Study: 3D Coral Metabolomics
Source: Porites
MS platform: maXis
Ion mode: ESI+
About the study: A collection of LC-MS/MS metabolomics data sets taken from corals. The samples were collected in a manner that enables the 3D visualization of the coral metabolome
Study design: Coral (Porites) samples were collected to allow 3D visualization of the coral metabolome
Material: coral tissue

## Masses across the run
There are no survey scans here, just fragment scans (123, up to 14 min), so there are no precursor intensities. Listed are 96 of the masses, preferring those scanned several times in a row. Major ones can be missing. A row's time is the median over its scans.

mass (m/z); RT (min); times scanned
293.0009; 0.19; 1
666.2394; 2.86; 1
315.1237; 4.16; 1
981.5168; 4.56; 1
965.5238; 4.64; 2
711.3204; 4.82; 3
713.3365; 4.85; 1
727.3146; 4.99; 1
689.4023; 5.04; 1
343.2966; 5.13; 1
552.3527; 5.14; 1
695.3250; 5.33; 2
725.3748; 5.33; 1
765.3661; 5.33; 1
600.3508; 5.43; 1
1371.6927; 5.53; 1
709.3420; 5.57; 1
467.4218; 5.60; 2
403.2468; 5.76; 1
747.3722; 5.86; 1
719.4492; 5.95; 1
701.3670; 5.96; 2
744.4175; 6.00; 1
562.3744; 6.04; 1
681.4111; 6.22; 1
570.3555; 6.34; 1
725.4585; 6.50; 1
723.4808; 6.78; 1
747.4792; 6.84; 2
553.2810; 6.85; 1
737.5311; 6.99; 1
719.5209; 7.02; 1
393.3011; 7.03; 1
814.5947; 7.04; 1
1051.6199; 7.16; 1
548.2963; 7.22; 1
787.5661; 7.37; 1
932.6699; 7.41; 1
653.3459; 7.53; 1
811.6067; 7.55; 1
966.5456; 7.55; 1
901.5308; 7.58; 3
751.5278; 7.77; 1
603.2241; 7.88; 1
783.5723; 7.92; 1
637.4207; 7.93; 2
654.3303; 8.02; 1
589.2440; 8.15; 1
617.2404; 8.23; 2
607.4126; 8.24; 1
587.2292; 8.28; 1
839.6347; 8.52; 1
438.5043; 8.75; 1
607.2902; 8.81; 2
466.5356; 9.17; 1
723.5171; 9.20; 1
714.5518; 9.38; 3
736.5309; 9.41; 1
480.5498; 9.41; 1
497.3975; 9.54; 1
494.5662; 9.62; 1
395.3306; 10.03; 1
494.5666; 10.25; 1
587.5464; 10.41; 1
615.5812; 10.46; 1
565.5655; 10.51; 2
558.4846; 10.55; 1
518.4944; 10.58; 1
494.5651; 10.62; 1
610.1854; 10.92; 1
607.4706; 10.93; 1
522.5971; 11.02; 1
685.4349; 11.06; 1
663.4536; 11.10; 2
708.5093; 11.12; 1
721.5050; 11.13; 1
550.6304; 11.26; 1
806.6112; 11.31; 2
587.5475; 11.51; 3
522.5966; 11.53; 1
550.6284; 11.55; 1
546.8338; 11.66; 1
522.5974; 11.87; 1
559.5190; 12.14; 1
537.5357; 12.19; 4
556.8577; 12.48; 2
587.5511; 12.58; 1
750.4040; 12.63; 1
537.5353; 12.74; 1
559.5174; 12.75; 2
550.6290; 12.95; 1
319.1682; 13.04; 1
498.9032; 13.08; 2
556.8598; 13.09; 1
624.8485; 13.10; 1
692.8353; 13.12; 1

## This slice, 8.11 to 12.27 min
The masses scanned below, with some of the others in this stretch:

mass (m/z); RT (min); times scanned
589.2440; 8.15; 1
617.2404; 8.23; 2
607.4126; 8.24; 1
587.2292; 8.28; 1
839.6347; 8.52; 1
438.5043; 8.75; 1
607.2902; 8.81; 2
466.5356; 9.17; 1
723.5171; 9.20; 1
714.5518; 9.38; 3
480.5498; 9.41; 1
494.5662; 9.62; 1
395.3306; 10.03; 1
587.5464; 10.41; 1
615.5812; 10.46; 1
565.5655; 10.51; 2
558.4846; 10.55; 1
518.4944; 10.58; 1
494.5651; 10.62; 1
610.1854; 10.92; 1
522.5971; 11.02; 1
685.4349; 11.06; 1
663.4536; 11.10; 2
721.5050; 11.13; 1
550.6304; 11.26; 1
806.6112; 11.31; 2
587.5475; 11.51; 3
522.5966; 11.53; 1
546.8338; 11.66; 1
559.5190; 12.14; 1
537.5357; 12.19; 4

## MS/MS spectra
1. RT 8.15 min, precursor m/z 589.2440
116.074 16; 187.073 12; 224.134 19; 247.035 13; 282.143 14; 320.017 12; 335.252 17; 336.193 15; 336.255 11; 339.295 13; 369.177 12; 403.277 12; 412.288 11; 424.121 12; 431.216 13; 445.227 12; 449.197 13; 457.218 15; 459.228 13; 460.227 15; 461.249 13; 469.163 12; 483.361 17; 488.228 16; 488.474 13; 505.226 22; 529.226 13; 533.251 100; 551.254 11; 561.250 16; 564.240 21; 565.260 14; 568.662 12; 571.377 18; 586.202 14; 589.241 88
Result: Mass differences fit CO to 561.250, C2H4O2 to 529.226. Formula: undetermined. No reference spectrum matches.

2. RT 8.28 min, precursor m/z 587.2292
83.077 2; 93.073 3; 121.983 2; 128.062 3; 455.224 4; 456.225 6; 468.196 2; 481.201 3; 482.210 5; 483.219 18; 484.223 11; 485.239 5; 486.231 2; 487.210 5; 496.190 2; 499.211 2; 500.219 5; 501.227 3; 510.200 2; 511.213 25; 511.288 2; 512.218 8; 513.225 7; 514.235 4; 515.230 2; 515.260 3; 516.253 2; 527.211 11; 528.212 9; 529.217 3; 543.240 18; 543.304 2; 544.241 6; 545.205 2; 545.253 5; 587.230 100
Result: Mass differences fit CO2 to 543.240, C2H4O2 to 527.211, C3H2O3 to 501.227. Formula: undetermined. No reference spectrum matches.

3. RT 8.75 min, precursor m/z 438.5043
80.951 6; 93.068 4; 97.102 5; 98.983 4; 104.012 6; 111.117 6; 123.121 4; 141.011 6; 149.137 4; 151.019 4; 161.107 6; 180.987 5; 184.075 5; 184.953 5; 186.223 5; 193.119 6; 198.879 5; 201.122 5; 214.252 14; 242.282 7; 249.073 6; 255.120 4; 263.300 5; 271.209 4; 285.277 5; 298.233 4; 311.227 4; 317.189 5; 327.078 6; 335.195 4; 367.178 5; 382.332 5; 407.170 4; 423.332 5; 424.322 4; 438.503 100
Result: Fragments with one fitting formula: 111.117 C8H15+, 97.102 C7H13+. Tentative formulas, best first: C30H64N+ 0.13. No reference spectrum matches.

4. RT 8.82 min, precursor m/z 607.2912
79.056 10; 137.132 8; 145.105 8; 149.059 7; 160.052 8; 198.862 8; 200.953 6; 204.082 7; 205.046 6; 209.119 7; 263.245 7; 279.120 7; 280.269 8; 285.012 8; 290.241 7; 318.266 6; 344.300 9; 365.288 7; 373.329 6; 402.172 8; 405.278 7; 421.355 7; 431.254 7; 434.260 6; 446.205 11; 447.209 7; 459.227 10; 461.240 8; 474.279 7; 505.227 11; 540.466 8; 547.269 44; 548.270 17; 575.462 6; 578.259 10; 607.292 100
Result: Best ion formula, uncertain: C36H39N4O5+. Estimated probability 0.60.
Annotated peaks: 607.292: precursor; 547.269: C34H35N4O3+ (C2H4O2 lost); 505.227: C31H29N4O3+; 461.240: C28H33N2O4+; 459.227: C28H31N2O4+; 446.205: C26H28N3O4+; 434.260: C30H32N3+; 402.172: C25H24NO4+; 204.082: C15H10N+; 149.059: C9H9O2+; 137.132: C10H17+

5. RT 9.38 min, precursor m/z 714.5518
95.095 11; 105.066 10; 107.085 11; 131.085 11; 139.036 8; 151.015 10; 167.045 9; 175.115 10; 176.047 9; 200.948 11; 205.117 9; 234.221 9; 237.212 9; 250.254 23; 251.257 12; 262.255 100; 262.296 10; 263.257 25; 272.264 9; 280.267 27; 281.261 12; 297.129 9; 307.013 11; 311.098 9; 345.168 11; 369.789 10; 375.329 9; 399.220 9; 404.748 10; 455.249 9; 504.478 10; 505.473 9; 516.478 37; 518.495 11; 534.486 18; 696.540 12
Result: Composition C40H76NO9+; not identified further.

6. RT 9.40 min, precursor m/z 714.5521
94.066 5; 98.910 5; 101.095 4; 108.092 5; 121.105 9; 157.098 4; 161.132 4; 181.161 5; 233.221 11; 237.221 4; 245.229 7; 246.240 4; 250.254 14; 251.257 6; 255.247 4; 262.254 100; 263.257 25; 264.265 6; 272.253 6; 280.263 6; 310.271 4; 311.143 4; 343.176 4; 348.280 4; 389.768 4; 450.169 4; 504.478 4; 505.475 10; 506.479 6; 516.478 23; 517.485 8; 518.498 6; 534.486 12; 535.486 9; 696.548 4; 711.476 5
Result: Tentatively the lipid HexCer 34:2;O3 (C40H75NO9, [M+H]+). Estimated probability 0.50.
Annotated peaks: 535.486: C38H63O+; 534.486: C34H64NO3+; 516.478: C34H62NO2+; 505.475: C37H61+; 504.478: C33H62NO2+; 343.176: C17H27O7+; 310.271: C19H36NO2+; 280.263: C18H34NO+; 262.254: C18H32N+; 250.254: C17H32N+; 237.221: C16H29O+; 161.132: C12H17+; 94.066: C6H8N+

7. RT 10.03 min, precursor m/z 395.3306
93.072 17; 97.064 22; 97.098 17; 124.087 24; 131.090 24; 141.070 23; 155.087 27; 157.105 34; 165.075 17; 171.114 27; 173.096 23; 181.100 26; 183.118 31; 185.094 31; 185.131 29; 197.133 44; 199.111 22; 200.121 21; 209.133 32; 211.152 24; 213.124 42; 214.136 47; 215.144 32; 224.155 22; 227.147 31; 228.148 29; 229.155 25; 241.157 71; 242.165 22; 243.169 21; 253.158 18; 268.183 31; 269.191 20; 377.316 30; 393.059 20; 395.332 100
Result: Fragments with one fitting formula: 141.070 C11H9+. Formula: undetermined. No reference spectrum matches.

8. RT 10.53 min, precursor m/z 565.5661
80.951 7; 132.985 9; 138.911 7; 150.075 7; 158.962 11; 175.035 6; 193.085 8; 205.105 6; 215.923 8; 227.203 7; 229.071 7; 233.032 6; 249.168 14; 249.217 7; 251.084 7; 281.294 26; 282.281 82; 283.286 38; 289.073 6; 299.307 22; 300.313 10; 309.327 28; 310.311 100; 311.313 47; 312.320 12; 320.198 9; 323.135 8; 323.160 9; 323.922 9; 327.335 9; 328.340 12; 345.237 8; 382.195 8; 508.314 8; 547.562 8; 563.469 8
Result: Tentatively N-[2-(hexadecanoylamino)ethyl]octadecanamide, CCCCCCCCCCCCCCCCCC(=O)NCCNC(=O)CCCCCCCCCCCCCCC or a related isomer (C36H72N2O2, [M+H]+). Estimated probability 0.66.
Annotated peaks: 327.335: C20H43N2O+; 310.311: C20H40NO+; 309.327: C20H41N2+; 299.307: C18H39N2O+; 282.281: C18H36NO+; 281.294: C18H37N2+

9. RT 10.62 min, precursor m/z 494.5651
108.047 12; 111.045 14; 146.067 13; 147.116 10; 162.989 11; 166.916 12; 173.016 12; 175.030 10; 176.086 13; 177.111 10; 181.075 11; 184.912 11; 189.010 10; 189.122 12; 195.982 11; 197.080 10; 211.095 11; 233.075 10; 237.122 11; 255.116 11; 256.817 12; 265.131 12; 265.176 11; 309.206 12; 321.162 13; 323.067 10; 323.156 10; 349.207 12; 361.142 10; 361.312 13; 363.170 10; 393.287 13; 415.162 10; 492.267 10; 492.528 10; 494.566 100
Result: Best ion formula, uncertain: C34H72N+. A better scan would help confirm this. Some main peaks are unassigned, so the spectrum may be mixed.

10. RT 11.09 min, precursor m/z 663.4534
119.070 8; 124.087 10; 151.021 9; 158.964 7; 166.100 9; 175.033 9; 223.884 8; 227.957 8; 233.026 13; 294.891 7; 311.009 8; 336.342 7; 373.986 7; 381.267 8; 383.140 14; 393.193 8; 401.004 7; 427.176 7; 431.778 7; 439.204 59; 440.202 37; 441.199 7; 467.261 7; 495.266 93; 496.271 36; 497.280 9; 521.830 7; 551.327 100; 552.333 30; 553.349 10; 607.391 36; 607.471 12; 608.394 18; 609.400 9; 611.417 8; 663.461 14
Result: Level 3: C42H63O4P | [M+H]+ | Tris(2,4-di-tert-butylphenyl)phosphate or isomer | CC(C)(C)c1ccc(OP(=O)(Oc2ccc(C(C)(C)C)cc2C(C)(C)C)Oc2ccc(C(C)(C)C)cc2C(C)(C)C)c(C(C)(C)C)c1.
Annotated peaks: 663.461: precursor; 607.391: C38H56O4P+ (C4H8 lost); 551.327: C34H48O4P+; 495.266: C30H40O4P+; 439.204: C26H32O4P+; 383.140: C22H24O4P+

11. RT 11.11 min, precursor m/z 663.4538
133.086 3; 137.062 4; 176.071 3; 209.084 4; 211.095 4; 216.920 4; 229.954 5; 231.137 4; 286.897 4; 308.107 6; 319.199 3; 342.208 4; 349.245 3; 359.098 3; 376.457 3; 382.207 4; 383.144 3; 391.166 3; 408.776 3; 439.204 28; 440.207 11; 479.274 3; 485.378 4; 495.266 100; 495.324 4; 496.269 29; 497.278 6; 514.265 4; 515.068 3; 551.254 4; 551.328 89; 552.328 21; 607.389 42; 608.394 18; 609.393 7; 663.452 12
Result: Level 3: C42H63O4P | [M+H]+ | Tris(2,4-di-tert-butylphenyl)phosphate or isomer | CC(C)(C)c1ccc(OP(=O)(Oc2ccc(C(C)(C)C)cc2C(C)(C)C)Oc2ccc(C(C)(C)C)cc2C(C)(C)C)c(C(C)(C)C)c1.
Annotated peaks: 663.452: precursor; 607.389: C38H56O4P+ (C4H8 lost); 551.328: C34H48O4P+; 497.278: C30H42O4P+; 495.266: C30H40O4P+; 439.204: C26H32O4P+; 383.144: C22H24O4P+

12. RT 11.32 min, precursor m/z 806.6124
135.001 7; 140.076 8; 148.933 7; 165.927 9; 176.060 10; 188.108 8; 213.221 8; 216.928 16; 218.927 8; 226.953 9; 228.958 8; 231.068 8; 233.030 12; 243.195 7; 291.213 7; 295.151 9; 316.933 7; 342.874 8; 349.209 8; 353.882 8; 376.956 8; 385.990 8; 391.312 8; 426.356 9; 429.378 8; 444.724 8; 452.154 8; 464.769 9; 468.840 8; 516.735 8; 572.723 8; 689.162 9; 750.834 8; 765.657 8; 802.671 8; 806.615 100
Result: Best ion formula, uncertain: C45H85NNaO9+. Another ion of the same compound would help confirm this.

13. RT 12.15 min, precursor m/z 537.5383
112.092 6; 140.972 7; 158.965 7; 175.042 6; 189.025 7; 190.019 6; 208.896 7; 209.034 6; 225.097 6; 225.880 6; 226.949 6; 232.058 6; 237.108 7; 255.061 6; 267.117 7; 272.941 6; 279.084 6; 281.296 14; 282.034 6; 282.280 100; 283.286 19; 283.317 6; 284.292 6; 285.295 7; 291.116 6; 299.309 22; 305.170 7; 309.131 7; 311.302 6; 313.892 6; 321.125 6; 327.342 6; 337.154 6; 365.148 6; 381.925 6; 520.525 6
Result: Ion C34H69N2O2+, likely [M+H]+ of C34H68N2O2; structure open. A better scan would help confirm this. Estimated probability 0.76.
Ranked candidates for C34H68N2O2 [M+H]+: N-[2-(hexadecanoylamino)ethyl]hexadecanamide, CCCCCCCCCCCCCCCC(=O)NCCNC(=O)CCCCCCCCCCCCCCC, p=0.27; 2-hexyl-N-[2-(2-hexyldecanoylamino)ethyl]decanamide, CCCCCCCCC(CCCCCC)C(=O)NCCNC(=O)C(CCCCCC)CCCCCCCC, p=0.03; something else, p=0.70
Annotated peaks: 282.280: C18H36NO+; 281.296: C18H37N2+

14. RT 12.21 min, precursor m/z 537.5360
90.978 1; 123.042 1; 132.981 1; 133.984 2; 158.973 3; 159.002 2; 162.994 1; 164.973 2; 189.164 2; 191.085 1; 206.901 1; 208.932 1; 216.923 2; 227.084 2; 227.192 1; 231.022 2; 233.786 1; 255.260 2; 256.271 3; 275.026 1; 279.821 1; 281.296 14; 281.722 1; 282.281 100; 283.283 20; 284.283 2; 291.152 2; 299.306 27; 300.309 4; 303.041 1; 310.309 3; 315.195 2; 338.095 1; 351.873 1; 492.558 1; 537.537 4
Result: Tentatively N-[2-(hexadecanoylamino)ethyl]hexadecanamide, CCCCCCCCCCCCCCCC(=O)NCCNC(=O)CCCCCCCCCCCCCCC or a related isomer (C34H68N2O2, [M+H]+). Estimated probability 0.65.
Annotated peaks: 537.537: precursor; 299.306: C18H39N2O+; 282.281: C18H36NO+; 281.296: C18H37N2+

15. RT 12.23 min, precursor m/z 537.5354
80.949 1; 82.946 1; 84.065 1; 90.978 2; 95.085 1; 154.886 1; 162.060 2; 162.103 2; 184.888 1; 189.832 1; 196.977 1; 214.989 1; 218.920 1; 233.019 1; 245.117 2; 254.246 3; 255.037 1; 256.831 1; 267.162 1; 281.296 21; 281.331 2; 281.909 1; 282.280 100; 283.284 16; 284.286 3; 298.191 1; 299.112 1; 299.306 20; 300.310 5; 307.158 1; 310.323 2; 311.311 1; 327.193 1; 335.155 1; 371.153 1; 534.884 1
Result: Tentatively N-[2-(hexadecanoylamino)ethyl]hexadecanamide, CCCCCCCCCCCCCCCC(=O)NCCNC(=O)CCCCCCCCCCCCCCC or a related isomer (C34H68N2O2, [M+H]+). Estimated probability 0.66.
Annotated peaks: 299.306: C18H39N2O+; 282.280: C18H36NO+; 281.296: C18H37N2+

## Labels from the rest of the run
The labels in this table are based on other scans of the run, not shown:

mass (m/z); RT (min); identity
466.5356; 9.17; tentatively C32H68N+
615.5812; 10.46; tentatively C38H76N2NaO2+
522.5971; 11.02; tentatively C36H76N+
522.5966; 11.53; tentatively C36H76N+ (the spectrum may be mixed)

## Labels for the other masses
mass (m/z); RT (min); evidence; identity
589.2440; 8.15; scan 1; not assigned
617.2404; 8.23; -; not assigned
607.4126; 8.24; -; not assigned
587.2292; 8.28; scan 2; not assigned
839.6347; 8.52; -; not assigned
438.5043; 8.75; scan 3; not assigned
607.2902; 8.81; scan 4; tentatively C36H39N4O5+
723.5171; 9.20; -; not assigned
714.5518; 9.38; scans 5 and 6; tentatively HexCer 34:2;O3, C40H75NO9 [M+H]+
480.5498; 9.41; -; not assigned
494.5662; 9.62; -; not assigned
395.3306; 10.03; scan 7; not assigned
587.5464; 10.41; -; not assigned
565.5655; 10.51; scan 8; tentatively N-[2-(hexadecanoylamino)ethyl]octadecanamide or an isomer, C36H72N2O2 [M+H]+, usually a lab contaminant
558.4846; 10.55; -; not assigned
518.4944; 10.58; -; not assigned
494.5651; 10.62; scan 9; tentatively C34H72N+ (the spectrum may be mixed)
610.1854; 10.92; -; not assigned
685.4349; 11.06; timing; probably [M+Na]+ of the molecule that gives 663.4536 (tentatively Tris(2,4-di-tert-butylphenyl)phosphate or an isomer), usually a lab contaminant
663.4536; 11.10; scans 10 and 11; tentatively Tris(2,4-di-tert-butylphenyl)phosphate or an isomer, C42H63O4P [M+H]+, usually a lab contaminant
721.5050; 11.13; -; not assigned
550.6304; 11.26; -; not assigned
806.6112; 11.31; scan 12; tentatively C45H85NNaO9+
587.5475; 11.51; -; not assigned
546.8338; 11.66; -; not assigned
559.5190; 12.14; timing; probably [M+Na]+ of the molecule that gives 537.5357 (tentatively N-[2-(hexadecanoylamino)ethyl]hexadecanamide or an isomer), usually a lab contaminant
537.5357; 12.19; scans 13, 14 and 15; tentatively N-[2-(hexadecanoylamino)ethyl]hexadecanamide or an isomer, C34H68N2O2 [M+H]+, usually a lab contaminant

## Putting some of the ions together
- At 11.10 min, 2 masses probably come from one molecule, tentatively Tris(2,4-di-tert-butylphenyl)phosphate or an isomer (C42H63O4P), usually a lab contaminant: 663.4536 [M+H]+ and 685.4349 [M+Na]+.
- At 12.19 min, 2 masses probably come from one molecule, tentatively N-[2-(hexadecanoylamino)ethyl]hexadecanamide or an isomer (C34H68N2O2), usually a lab contaminant: 537.5357 [M+H]+ and 559.5190 [M+Na]+.